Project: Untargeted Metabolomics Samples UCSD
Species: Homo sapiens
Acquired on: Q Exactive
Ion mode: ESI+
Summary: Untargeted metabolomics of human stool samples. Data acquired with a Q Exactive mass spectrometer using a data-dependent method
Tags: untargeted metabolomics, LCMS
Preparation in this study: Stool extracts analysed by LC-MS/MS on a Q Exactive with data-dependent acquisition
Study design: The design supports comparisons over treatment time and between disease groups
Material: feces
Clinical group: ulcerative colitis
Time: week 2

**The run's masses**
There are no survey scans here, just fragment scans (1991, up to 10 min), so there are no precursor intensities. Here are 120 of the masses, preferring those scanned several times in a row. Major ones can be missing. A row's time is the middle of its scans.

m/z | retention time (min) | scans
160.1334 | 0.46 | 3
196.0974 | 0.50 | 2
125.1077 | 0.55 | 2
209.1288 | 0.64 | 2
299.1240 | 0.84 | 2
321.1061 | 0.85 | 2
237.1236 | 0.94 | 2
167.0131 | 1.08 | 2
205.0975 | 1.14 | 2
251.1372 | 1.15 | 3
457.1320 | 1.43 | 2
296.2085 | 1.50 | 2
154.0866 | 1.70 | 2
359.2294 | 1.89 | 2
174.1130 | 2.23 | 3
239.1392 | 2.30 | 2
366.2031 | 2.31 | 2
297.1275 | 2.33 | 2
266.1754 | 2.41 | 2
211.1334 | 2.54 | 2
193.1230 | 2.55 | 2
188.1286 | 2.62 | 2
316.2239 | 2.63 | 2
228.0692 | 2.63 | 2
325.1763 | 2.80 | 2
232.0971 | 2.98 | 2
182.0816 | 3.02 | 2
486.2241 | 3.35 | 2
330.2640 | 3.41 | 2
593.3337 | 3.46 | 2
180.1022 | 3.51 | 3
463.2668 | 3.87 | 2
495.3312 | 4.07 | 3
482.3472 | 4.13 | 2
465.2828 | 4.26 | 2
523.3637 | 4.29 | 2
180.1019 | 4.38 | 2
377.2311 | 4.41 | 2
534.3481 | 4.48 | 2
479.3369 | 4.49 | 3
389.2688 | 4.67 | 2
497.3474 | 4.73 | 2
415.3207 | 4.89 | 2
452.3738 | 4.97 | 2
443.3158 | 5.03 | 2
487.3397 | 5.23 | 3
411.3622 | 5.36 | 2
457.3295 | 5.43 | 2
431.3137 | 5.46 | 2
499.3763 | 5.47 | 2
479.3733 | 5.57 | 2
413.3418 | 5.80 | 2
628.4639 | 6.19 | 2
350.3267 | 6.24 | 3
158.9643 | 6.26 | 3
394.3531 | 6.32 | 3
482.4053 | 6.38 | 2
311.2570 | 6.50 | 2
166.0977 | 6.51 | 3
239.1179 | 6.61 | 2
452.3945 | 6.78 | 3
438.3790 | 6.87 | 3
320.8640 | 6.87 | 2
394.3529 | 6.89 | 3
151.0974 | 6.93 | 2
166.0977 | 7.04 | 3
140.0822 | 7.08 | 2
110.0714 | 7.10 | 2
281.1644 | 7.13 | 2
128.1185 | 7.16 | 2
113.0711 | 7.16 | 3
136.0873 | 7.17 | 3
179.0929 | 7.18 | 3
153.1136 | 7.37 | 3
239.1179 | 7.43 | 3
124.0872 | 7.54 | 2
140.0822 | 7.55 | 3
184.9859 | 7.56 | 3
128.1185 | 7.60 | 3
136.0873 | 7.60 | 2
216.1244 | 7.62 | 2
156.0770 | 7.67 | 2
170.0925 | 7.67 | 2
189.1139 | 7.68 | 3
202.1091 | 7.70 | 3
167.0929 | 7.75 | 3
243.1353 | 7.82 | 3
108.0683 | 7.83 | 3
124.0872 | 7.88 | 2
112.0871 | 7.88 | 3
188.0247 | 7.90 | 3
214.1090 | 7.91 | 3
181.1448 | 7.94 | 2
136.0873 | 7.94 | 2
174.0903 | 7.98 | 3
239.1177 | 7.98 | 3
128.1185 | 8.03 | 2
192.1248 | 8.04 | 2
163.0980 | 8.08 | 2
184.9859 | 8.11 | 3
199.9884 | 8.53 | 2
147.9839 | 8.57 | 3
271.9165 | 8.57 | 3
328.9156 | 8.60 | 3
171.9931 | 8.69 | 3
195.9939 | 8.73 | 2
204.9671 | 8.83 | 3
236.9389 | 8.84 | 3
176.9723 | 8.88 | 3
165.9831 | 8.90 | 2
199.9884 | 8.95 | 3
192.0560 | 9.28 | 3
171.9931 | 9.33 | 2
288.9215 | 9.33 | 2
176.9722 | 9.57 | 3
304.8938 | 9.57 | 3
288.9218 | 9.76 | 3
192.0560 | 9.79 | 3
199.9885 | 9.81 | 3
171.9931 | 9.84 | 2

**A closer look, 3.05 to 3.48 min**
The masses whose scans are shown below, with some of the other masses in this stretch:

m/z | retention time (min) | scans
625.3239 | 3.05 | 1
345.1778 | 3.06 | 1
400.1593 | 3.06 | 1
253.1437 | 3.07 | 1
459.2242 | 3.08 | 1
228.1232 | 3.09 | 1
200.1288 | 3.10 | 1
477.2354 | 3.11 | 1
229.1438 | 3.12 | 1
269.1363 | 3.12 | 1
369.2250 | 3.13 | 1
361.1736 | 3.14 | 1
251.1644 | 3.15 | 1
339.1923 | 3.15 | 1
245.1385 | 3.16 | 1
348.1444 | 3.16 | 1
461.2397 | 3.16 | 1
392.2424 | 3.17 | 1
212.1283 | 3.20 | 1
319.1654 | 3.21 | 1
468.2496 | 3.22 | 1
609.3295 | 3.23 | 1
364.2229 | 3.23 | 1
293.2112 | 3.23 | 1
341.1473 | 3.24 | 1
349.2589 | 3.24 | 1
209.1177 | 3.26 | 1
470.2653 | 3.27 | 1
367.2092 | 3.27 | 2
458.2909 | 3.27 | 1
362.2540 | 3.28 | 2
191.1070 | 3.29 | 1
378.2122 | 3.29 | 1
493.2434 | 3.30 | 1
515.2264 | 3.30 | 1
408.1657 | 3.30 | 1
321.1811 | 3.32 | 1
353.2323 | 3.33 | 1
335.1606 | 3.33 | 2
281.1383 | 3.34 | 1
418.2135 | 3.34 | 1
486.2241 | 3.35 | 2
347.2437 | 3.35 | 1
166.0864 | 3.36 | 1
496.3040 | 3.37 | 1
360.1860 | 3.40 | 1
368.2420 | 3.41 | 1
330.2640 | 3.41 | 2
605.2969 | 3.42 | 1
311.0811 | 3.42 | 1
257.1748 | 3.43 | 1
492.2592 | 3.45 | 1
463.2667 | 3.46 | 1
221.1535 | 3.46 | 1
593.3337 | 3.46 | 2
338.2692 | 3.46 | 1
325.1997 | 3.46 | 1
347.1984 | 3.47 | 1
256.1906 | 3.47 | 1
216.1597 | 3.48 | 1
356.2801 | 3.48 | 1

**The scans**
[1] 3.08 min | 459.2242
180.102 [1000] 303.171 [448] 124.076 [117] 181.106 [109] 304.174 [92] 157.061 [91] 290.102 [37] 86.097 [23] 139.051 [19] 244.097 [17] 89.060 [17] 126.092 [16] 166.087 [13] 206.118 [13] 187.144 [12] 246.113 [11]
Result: Ranked ion formulas (unconfirmed): C23H31N4O6+, score 0.67. If right, neutral C23H30N4O6, [M+H]+. Assuming C23H31N4O6+: assigned ions: 303.171 C17H23N2O3+, 180.102 C10H14NO2+, 157.061 C6H9N2O3+, 124.076 C7H10NO+. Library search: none.

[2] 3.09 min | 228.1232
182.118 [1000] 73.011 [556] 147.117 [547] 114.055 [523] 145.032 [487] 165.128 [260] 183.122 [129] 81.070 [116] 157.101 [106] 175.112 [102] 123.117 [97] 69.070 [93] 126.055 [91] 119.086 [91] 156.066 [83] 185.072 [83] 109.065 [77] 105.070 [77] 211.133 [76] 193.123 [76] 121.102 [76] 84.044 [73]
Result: Likely formula C11H17NO4 ([M+H]+, ion C11H18NO4+).

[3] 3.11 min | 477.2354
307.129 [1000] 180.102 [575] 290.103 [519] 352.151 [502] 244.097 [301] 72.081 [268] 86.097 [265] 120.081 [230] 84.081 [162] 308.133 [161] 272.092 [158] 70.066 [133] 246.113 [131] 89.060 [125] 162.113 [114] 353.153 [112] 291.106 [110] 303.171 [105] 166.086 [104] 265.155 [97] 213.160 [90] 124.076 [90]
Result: Low-mass fragments fit 162.113 C7H16NO3+, 124.076 C7H10NO+, 120.081 C8H10N+, 89.060 C4H9O2+, 86.097 C5H12N+, 84.081 C5H10N+, 72.081 C4H10N+, 70.066 C4H8N+. Ranked ion formulas (unconfirmed): C23H33N4O7+, score 0.09. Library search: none.

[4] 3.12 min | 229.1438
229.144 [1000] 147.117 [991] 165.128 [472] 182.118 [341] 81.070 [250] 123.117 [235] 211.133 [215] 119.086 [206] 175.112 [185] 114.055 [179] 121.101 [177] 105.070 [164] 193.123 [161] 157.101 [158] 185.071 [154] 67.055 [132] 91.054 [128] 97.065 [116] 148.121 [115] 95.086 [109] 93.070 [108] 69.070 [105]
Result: A weak lead: FA 12:2;O2, C12H20O4, [M+H]+.
Peaks:
  229.144 C12H21O4+ precursor
  211.133 C12H19O3+ (loss of H2O)
  193.123 C12H17O2+ (loss of 2 H2O)
  175.112 C12H15O+ (loss of 3 H2O)
  165.128 C11H17O+ (loss of CH2O2 + H2O)
  157.101 C12H13+
  147.117 C11H15+
  123.117 C9H15+ (loss of C3H6O4)
  121.101 C9H13+ (loss of C3H8O4)
  119.086 C9H11+
  105.070 C8H9+
  97.065 C6H9O+ (loss of C6H12O3)
  95.086 C7H11+ (loss of C5H10O4)
  93.070 C7H9+ (loss of C5H12O4)
  91.054 C7H7+
  81.070 C6H9+ (loss of C6H12O4)
  69.070 C5H9+ (loss of C7H12O4)
  67.055 C5H7+ (loss of C7H14O4)

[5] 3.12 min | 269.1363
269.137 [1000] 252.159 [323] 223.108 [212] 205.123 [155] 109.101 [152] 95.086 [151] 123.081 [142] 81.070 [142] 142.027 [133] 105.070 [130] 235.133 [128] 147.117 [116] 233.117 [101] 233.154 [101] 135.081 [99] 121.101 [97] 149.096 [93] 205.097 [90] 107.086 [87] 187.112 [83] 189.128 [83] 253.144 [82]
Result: Low-mass fragments fit 109.101 C8H13+, 107.086 C8H11+, 105.070 C8H9+, 95.086 C7H11+, 81.070 C6H9+. Formula: undetermined. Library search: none.

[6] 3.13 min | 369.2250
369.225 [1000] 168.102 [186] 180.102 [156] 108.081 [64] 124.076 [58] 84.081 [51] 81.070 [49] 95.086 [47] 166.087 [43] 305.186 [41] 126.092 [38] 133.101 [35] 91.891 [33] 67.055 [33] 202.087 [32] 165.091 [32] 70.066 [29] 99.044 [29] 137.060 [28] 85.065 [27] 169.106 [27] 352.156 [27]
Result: Low-mass fragments fit 133.101 C10H13+, 126.092 C7H12NO+, 124.076 C7H10NO+, 108.081 C7H10N+, 99.044 C5H7O2+, 95.086 C7H11+, 85.065 C5H9O+, 84.081 C5H10N+, 81.070 C6H9+, 70.066 C4H8N+, 67.055 C5H7+. Formula: undetermined. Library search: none.

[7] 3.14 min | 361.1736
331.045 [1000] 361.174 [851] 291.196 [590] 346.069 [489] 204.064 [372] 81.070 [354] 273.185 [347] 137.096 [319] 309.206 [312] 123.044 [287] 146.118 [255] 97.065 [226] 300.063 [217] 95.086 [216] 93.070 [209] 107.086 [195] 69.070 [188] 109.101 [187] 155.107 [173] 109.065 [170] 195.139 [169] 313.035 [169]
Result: The ion is C17H26N2NaO5+. This ion alone may not settle the call.
Peaks:
  361.174 C17H26N2NaO5+ precursor
  204.064 C9H11NNaO3+ (loss of C8H15NO2)
  195.139 C12H19O2+ (loss of C5H7N2NaO3)
  155.107 C9H15O2+
  146.118 C7H16NO2+
  137.096 C9H13O+
  123.044 C7H7O2+
  109.101 C8H13+
  109.065 C7H9O+
  107.086 C8H11+
  97.065 C6H9O+
  95.086 C7H11+
  93.070 C7H9+
  81.070 C6H9+
  69.070 C5H9+

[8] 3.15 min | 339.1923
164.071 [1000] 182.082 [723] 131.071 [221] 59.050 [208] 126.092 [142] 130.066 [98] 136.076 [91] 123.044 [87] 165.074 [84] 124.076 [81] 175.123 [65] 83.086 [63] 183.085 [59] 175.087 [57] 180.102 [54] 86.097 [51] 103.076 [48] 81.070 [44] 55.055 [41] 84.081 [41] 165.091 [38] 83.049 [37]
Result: Low-mass fragments fit 136.076 C8H10NO+, 131.071 C6H11O3+, 130.066 C9H8N+, 126.092 C7H12NO+, 124.076 C7H10NO+, 123.044 C7H7O2+, 86.097 C5H12N+, 83.086 C6H11+, 59.050 C3H7O+. Ranked ion formulas (unconfirmed): C17H27N2O5+, score 0.27. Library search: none.

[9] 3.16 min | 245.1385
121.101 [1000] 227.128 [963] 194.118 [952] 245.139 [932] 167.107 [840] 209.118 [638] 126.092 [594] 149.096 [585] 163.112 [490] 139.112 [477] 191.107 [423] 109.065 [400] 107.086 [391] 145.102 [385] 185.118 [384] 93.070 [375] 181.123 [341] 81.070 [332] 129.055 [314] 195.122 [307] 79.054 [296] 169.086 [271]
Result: Mass differences fit H2O to 227.128, 2 H2O to 209.118, 3 H2O to 191.107, C2H4O2 to 185.118. Low-mass fragments fit 139.112 C9H15O+, 129.055 C6H9O3+, 126.092 C7H12NO+, 121.101 C9H13+, 109.065 C7H9O+, 107.086 C8H11+, 93.070 C7H9+, 81.070 C6H9+, 79.054 C6H7+. Formula: undetermined. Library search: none.

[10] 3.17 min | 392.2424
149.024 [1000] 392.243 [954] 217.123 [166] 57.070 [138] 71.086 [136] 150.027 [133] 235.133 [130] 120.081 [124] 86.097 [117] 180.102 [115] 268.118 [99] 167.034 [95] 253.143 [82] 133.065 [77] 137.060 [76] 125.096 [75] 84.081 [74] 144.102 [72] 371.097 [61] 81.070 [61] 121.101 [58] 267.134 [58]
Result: Best ion formula, uncertain: C22H34NO5+. A better scan would help confirm this.
Peaks:
  392.243 C22H34NO5+ precursor
  268.118 C13H18NO5+ (loss of C9H16)
  253.143 C14H21O4+ (loss of C8H13NO)
  235.133 C14H19O3+ (loss of C8H15NO2)
  217.123 C14H17O2+ (loss of C8H17NO3)
  180.102 C10H14NO2+
  167.034 C8H7O4+
  149.024 C8H5O3+
  144.102 C7H14NO2+
  137.060 C8H9O2+
  133.065 C9H9O+
  125.096 C8H13O+
  121.101 C9H13+
  120.081 C8H10N+
  86.097 C5H12N+
  84.081 C5H10N+
  81.070 C6H9+
  71.086 C5H11+
  57.070 C4H9+

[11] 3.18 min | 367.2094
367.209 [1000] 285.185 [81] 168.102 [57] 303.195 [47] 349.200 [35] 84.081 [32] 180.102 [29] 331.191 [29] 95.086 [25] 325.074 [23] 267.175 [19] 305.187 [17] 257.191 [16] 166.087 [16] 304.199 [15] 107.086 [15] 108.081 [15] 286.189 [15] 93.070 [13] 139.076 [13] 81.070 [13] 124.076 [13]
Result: Mass differences fit H2O to 349.200. Low-mass fragments fit 139.076 C8H11O2+, 124.076 C7H10NO+, 108.081 C7H10N+, 107.086 C8H11+, 95.086 C7H11+, 93.070 C7H9+, 84.081 C5H10N+, 81.070 C6H9+. Formula: undetermined. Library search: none.

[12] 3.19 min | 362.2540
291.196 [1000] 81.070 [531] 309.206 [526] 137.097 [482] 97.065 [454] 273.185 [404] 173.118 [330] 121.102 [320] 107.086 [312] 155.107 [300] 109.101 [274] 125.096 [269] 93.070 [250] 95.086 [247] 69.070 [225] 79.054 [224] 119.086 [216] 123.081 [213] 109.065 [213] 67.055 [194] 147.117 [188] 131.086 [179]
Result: Likely formula C18H32O6 ([M+NH4]+, ion C18H36NO6+).
Candidates for C18H32O6 [M+NH4]+, with the chance of each:
  delta14-10-PhytoF, CCC(O)C=CC1OC(C(O)CCCCCCCC(=O)O)CC1O (13%)
  delta14-9-PhytoF, CCC(O)C=CC(O)C1CC(O)C(CCCCCCCC(=O)O)O1 (9%)
  delta10-13-PhytoF, CCC1OC(C(O)C=CC(O)CCCCCCCC(=O)O)CC1O (4%)
  FA 18:2+4O, CCC(O)C1CC(O)C(C=CC(O)CCCCCCCC(=O)O)O1 (4%)
  none of these (70%)
Peaks:
  309.206 C18H29O4+ (loss of 2 H2O + NH3)
  291.196 C18H27O3+
  273.185 C18H25O2+
  173.118 C9H17O3+ (loss of C9H19NO3)
  155.107 C9H15O2+
  147.117 C11H15+
  137.097 C9H13O+
  131.086 C10H11+
  125.096 C8H13O+
  123.081 C8H11O+
  121.102 C9H13+
  119.086 C9H11+
  109.101 C8H13+
  109.065 C7H9O+
  107.086 C8H11+
  97.065 C6H9O+
  95.086 C7H11+
  93.070 C7H9+
  81.070 C6H9+
  79.054 C6H7+
  69.070 C5H9+
  67.055 C5H7+

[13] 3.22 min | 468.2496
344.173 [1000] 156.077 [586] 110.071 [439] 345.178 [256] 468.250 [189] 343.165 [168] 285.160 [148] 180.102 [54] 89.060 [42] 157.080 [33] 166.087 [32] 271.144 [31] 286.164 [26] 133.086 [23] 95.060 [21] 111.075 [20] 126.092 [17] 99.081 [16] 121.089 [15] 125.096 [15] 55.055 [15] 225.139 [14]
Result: Ranked ion formulas (unconfirmed): C26H34N3O5+, score 0.62. If right, neutral C26H33N3O5, [M+H]+. Assuming C26H34N3O5+: fragment formulas: 343.165 C19H23N2O4+, 285.160 C17H21N2O2+, 180.102 C10H14NO2+, 156.077 C6H10N3O2+, 110.071 C5H8N3+. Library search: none.

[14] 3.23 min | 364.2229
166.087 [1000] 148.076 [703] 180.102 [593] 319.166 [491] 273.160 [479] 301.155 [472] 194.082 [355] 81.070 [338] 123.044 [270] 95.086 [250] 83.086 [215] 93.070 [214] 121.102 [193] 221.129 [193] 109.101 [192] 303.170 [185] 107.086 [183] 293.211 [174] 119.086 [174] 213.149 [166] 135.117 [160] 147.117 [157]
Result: Mass differences fit C2H7N to 319.166, C3H9NO2 to 273.160. Ranked ion formulas (unconfirmed): C19H30N3O4+, score 0.80. If right, neutral C19H29N3O4, [M+H]+. Assuming C19H30N3O4+: fragment formulas: 319.166 C17H23N2O4+, 303.170 C17H23N2O3+, 301.155 C17H21N2O3+, 293.211 C18H29O3+, 273.160 C16H21N2O2+, 221.129 C12H17N2O2+, 213.149 C12H21O3+, 194.082 C10H12NO3+, 180.102 C10H14NO2+, 166.087 C9H12NO2+, 148.076 C9H10NO+, 147.117 C11H15+, 135.117 C10H15+, 123.044 C7H7O2+, 121.102 C9H13+, 119.086 C9H11+, 109.101 C8H13+, 107.086 C8H11+, 95.086 C7H11+, 93.070 C7H9+, 83.086 C6H11+, 81.070 C6H9+. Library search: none.

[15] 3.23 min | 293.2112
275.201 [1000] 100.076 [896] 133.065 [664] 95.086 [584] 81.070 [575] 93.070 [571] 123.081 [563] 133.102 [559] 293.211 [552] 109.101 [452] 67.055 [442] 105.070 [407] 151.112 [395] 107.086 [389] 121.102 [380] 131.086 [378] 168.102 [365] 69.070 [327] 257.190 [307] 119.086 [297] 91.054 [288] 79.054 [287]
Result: Mass differences fit H2O to 275.201, 2 H2O to 257.190. Low-mass fragments fit 151.112 C10H15O+, 133.102 C10H13+, 131.086 C10H11+, 123.081 C8H11O+, 121.102 C9H13+, 119.086 C9H11+, 109.101 C8H13+, 107.086 C8H11+, 105.070 C8H9+, 100.076 C5H10NO+, 95.086 C7H11+, 93.070 C7H9+, 91.054 C7H7+, 81.070 C6H9+, 79.054 C6H7+, 69.070 C5H9+, 67.055 C5H7+. Formula: undetermined. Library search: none.

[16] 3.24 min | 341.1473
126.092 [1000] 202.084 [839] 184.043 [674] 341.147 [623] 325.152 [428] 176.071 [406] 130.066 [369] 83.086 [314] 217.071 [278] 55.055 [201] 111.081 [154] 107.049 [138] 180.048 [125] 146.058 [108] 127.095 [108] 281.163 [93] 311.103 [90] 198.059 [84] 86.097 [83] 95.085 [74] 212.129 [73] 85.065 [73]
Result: Best ion formula, uncertain: C17H22N2NaO4+. A better scan would help confirm this.
Peaks:
  341.147 C17H22N2NaO4+ precursor
  217.071 C10H12NNaO3+•
  212.129 C11H18NO3+ (loss of C6H4NNaO)
  202.084 C10H13NNaO2+ (loss of C7H9NO2)
  176.071 C10H10NO2+ (loss of C7H12NNaO2)
  146.058 C7H9NNaO+ (loss of C10H13NO3)
  130.066 C9H8N+
  126.092 C7H12NO+
  111.081 C7H11O+
  107.049 C7H7O+
  95.085 C7H11+
  86.097 C5H12N+
  85.065 C5H9O+
  83.086 C6H11+
  55.055 C4H7+

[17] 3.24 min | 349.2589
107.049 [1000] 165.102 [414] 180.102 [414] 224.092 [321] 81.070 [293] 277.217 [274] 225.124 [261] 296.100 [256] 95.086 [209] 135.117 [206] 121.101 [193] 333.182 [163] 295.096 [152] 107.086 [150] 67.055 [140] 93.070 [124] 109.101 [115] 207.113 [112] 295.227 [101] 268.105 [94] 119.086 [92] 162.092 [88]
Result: Best ion formula, uncertain: C18H37O6+. This spectrum alone may not be enough to confirm it.
Candidates for C18H36O6 [M+H]+, with the chance of each:
  9,10,12,13-Tetrahydroxyoctadecanoic acid, CCCCCC(O)C(O)CC(O)C(O)CCCCCCCC(=O)O (15%)
  none of these (85%)
Peaks:
  295.227 C18H31O3+ (loss of 3 H2O)
  277.217 C18H29O2+
  135.117 C10H15+
  121.101 C9H13+
  119.086 C9H11+
  109.101 C8H13+
  107.086 C8H11+
  107.049 C7H7O+
  95.086 C7H11+
  93.070 C7H9+
  81.070 C6H9+
  67.055 C5H7+

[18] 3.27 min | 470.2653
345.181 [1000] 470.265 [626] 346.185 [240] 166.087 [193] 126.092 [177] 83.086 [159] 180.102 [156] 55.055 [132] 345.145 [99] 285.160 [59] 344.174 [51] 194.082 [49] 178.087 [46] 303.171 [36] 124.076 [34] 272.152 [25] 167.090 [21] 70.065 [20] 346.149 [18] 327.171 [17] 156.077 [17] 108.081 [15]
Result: Best ion formula, uncertain: C26H36N3O5+. Possibly formed in the source.
Peaks:
  470.265 C26H36N3O5+ precursor
  345.181 C19H25N2O4+ (loss of C7H11NO)
  345.145 C18H21N2O5+ (loss of C8H15N)
  285.160 C17H21N2O2+ (loss of C9H15NO3)
  194.082 C10H12NO3+
  180.102 C10H14NO2+
  178.087 C10H12NO2+
  166.087 C9H12NO2+
  126.092 C7H12NO+
  83.086 C6H11+
  55.055 C4H7+

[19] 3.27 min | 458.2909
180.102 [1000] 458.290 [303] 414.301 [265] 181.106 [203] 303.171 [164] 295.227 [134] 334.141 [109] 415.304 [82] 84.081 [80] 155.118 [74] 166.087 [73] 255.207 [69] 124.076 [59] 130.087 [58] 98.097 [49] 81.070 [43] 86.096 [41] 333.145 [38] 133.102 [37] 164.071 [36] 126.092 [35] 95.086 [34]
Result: Best ion formula, uncertain: C27H40NO5+. A better scan would help confirm this.
Peaks:
  458.290 C27H40NO5+ precursor
  414.301 C26H40NO3+ (loss of CO2)
  295.227 C18H31O3+ (loss of C9H9NO2)
  180.102 C10H14NO2+
  166.087 C9H12NO2+
  130.087 C6H12NO2+
  124.076 C7H10NO+
  98.097 C6H12N+
  86.096 C5H12N+
  84.081 C5H10N+
  81.070 C6H9+

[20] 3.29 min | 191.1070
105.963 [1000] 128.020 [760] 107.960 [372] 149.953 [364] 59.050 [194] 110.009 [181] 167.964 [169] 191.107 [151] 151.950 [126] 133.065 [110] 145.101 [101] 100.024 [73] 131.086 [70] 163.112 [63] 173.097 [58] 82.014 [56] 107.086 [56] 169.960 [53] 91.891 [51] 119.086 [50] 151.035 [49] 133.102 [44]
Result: The ion is C12H15O2+. Possibly formed in the source. Much of the strong signal is not assigned to this ion.

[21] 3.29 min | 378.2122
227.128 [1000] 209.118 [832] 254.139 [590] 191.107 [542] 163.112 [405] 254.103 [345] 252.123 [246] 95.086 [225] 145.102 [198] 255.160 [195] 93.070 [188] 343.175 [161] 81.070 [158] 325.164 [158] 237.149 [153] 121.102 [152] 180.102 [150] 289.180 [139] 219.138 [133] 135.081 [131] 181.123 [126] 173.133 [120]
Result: Best ion formula, uncertain: C17H32NO8+.
Peaks:
  343.175 C17H27O7+ (loss of H2O + NH3)
  325.164 C17H25O6+ (loss of 2 H2O + NH3)
  255.160 C14H23O4+ (loss of C3H9NO4)
  237.149 C14H21O3+
  227.128 C12H19O4+ (loss of C5H13NO4)
  219.138 C14H19O2+
  191.107 C12H15O2+
  181.123 C11H17O2+ (loss of C6H15NO6)
  180.102 C10H14NO2+
  173.133 C13H17+
  163.112 C11H15O+
  145.102 C11H13+
  135.081 C9H11O+
  121.102 C9H13+
  95.086 C7H11+
  93.070 C7H9+
  81.070 C6H9+

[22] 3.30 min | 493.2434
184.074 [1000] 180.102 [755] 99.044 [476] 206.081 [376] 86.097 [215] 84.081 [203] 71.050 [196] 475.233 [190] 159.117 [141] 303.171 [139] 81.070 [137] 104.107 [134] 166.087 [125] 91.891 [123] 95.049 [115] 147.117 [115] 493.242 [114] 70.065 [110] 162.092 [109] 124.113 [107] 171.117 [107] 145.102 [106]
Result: Mass differences fit H2O to 475.233. Low-mass fragments fit 171.117 C13H15+, 159.117 C12H15+, 147.117 C11H15+, 145.102 C11H13+, 124.113 C8H14N+, 104.107 C5H14NO+, 99.044 C5H7O2+, 95.049 C6H7O+, 86.097 C5H12N+, 84.081 C5H10N+, 81.070 C6H9+, 71.050 C4H7O+, 70.065 C4H8N+. Formula: undetermined. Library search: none.

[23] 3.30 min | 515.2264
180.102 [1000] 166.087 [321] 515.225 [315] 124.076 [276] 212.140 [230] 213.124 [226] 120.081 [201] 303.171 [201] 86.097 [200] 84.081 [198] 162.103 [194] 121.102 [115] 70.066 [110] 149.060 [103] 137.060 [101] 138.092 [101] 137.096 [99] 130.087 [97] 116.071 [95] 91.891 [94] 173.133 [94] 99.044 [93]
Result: Low-mass fragments fit 173.133 C13H17+, 166.087 C9H12NO2+, 162.103 C9H12N3+, 138.092 C8H12NO+, 137.096 C9H13O+, 137.060 C8H9O2+, 130.087 C6H12NO2+, 124.076 C7H10NO+, 121.102 C9H13+, 120.081 C8H10N+, 116.071 C5H10NO2+, 99.044 C5H7O2+, 86.097 C5H12N+, 84.081 C5H10N+, 70.066 C4H8N+. Formula: undetermined. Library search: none.

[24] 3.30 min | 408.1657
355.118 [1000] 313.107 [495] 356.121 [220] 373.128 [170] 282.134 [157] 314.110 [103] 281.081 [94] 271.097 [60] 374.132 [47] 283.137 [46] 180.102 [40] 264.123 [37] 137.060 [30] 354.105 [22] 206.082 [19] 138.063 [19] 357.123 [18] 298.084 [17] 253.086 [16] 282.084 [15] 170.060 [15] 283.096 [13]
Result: Tentatively COc1cc(CCC(=O)O)cc(-c2cc(CCC(=O)O)cc(OC)c2O)c1O (C20H22O8, [M+NH4]+). Likely class: Phenylpropanoic acids.
Candidates for C20H22O8 [M+NH4]+, with the chance of each:
  COc1cc(CCC(=O)O)cc(-c2cc(CCC(=O)O)cc(OC)c2O)c1O (63%)
  none of these (37%)
Peaks:
  373.128 C20H21O7+ (loss of H2O + NH3)
  355.118 C20H19O6+ (loss of 2 H2O + NH3)
  313.107 C18H17O5+
  282.134 C14H20NO5+ (loss of C6H6O3)
  281.081 C17H13O4+
  271.097 C16H15O4+ (loss of C4H11NO4)

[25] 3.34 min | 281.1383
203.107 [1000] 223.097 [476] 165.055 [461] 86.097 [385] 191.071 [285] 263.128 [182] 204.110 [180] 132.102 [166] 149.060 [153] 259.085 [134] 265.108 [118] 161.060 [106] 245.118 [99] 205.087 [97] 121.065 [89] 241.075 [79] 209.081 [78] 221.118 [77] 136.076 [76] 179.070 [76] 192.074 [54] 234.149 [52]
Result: Mass differences fit H2O to 263.128. Low-mass fragments fit 136.076 C8H10NO+, 132.102 C6H14NO2+, 121.065 C8H9O+, 86.097 C5H12N+. Formula: undetermined. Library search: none.

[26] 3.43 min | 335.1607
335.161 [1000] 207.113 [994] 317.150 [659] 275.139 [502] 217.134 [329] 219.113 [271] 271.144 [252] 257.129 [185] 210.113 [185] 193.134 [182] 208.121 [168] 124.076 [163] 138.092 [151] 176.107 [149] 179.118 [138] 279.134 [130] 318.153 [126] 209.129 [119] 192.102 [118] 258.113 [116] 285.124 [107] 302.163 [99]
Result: Likely formula C17H22N2O5 ([M+H]+, ion C17H23N2O5+).
Peaks:
  335.161 C17H23N2O5+ precursor
  317.150 C17H21N2O4+ (loss of H2O)
  285.124 C16H17N2O3+
  279.134 C14H19N2O4+ (loss of C3H4O)
  275.139 C15H19N2O3+ (loss of C2H4O2)
  271.144 C16H19N2O2+ (loss of CH2O2 + H2O)
  258.113 C15H16NO3+ (loss of C2H7NO2)
  257.129 C15H17N2O2+ (loss of C2H6O3)
  219.113 C12H15N2O2+ (loss of C5H8O3)
  217.134 C13H17N2O+ (loss of C4H6O4)
  210.113 C11H16NO3+ (loss of C6H7NO2)
  209.129 C11H17N2O2+ (loss of C6H6O3)
  208.121 C11H16N2O2+•
  207.113 C11H15N2O2+ (loss of C6H8O3)
  193.134 C11H17N2O+ (loss of C6H6O4)
  192.102 C11H14NO2+ (loss of C6H9NO3)
  179.118 C10H15N2O+ (loss of C7H8O4)
  176.107 C11H14NO+ (loss of C6H9NO4)
  138.092 C8H12NO+ (loss of C9H11NO4)
  124.076 C7H10NO+

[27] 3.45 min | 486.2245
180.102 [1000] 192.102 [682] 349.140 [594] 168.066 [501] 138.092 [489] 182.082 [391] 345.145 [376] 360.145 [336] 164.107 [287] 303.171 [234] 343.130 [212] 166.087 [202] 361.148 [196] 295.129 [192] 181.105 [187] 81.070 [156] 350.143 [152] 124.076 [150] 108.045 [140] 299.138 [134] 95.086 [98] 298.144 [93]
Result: Low-mass fragments fit 168.066 C8H10NO3+, 164.107 C10H14NO+, 138.092 C8H12NO+, 124.076 C7H10NO+, 108.045 C6H6NO+, 95.086 C7H11+, 81.070 C6H9+. Ranked ion formulas (unconfirmed): C25H32N3O7+, score 0.17. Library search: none.

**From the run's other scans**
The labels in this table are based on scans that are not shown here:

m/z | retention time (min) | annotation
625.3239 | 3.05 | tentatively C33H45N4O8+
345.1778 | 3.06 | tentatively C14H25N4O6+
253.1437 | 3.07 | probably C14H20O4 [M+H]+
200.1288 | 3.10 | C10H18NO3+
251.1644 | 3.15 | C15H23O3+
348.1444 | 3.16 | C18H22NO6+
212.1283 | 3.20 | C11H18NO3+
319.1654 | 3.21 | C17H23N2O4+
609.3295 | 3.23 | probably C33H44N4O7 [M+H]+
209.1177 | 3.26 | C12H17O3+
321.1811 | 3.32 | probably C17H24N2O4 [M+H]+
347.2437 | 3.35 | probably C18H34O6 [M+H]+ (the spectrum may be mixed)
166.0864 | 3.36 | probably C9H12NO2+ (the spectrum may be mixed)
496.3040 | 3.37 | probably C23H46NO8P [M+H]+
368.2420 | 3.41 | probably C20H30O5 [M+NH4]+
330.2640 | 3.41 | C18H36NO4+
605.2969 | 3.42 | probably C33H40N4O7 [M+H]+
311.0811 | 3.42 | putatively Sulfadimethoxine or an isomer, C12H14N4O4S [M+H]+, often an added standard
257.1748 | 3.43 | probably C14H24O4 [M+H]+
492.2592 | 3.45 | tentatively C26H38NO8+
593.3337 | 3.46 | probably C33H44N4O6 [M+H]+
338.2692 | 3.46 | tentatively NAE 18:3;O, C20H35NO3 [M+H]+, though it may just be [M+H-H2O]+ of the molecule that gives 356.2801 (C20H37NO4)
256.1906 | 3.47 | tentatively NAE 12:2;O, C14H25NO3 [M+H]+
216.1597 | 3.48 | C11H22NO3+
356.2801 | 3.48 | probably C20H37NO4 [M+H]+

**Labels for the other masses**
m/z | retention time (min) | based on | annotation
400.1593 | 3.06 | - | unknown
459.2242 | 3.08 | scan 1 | unknown
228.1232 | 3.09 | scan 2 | probably C11H17NO4 [M+H]+
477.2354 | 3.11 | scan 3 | unknown
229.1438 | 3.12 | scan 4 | tentatively FA 12:2;O2, C12H20O4 [M+H]+
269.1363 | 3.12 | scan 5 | unknown
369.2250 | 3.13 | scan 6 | unknown
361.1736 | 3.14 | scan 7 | probably C17H26N2NaO5+
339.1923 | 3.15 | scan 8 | unknown
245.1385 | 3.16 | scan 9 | unknown
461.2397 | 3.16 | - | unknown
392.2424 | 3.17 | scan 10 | tentatively C22H34NO5+
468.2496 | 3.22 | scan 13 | unknown
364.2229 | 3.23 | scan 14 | unknown
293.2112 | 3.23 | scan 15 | unknown
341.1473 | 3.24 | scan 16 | tentatively C17H22N2NaO4+
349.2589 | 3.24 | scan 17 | tentatively C18H37O6+
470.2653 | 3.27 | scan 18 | tentatively C26H36N3O5+
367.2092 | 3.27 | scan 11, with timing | probably [M+Na]+ of the molecule that gives 362.2540 (C18H32O6)
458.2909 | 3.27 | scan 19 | tentatively C27H40NO5+
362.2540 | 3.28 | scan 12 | probably C18H32O6 [M+NH4]+
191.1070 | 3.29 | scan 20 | probably C12H15O2+ (the spectrum may be mixed)
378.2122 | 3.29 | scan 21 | tentatively C17H32NO8+
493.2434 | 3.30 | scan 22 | unknown
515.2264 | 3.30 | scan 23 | unknown
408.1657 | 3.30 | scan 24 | tentatively COc1cc(CCC(=O)O)cc(-c2cc(CCC(=O)O)cc(OC)c2O)c1O, C20H22O8 [M+NH4]+
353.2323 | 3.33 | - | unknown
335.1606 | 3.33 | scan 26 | probably C17H22N2O5 [M+H]+
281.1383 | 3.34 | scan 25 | unknown
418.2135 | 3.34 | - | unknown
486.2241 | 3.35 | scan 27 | unknown
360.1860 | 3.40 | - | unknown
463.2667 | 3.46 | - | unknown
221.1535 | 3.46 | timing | probably [M+H-2H2O]+ of the molecule that gives 257.1748 (C14H24O4)
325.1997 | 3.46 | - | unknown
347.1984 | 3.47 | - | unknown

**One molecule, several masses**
- At 3.28 min, 2 masses probably come from one molecule, C18H32O6: 362.2540 [M+NH4]+ and 367.2092 [M+Na]+.
- At 3.43 min, 2 masses probably come from one molecule, C14H24O4: 257.1748 [M+H]+ and 221.1535 [M+H-2H2O]+.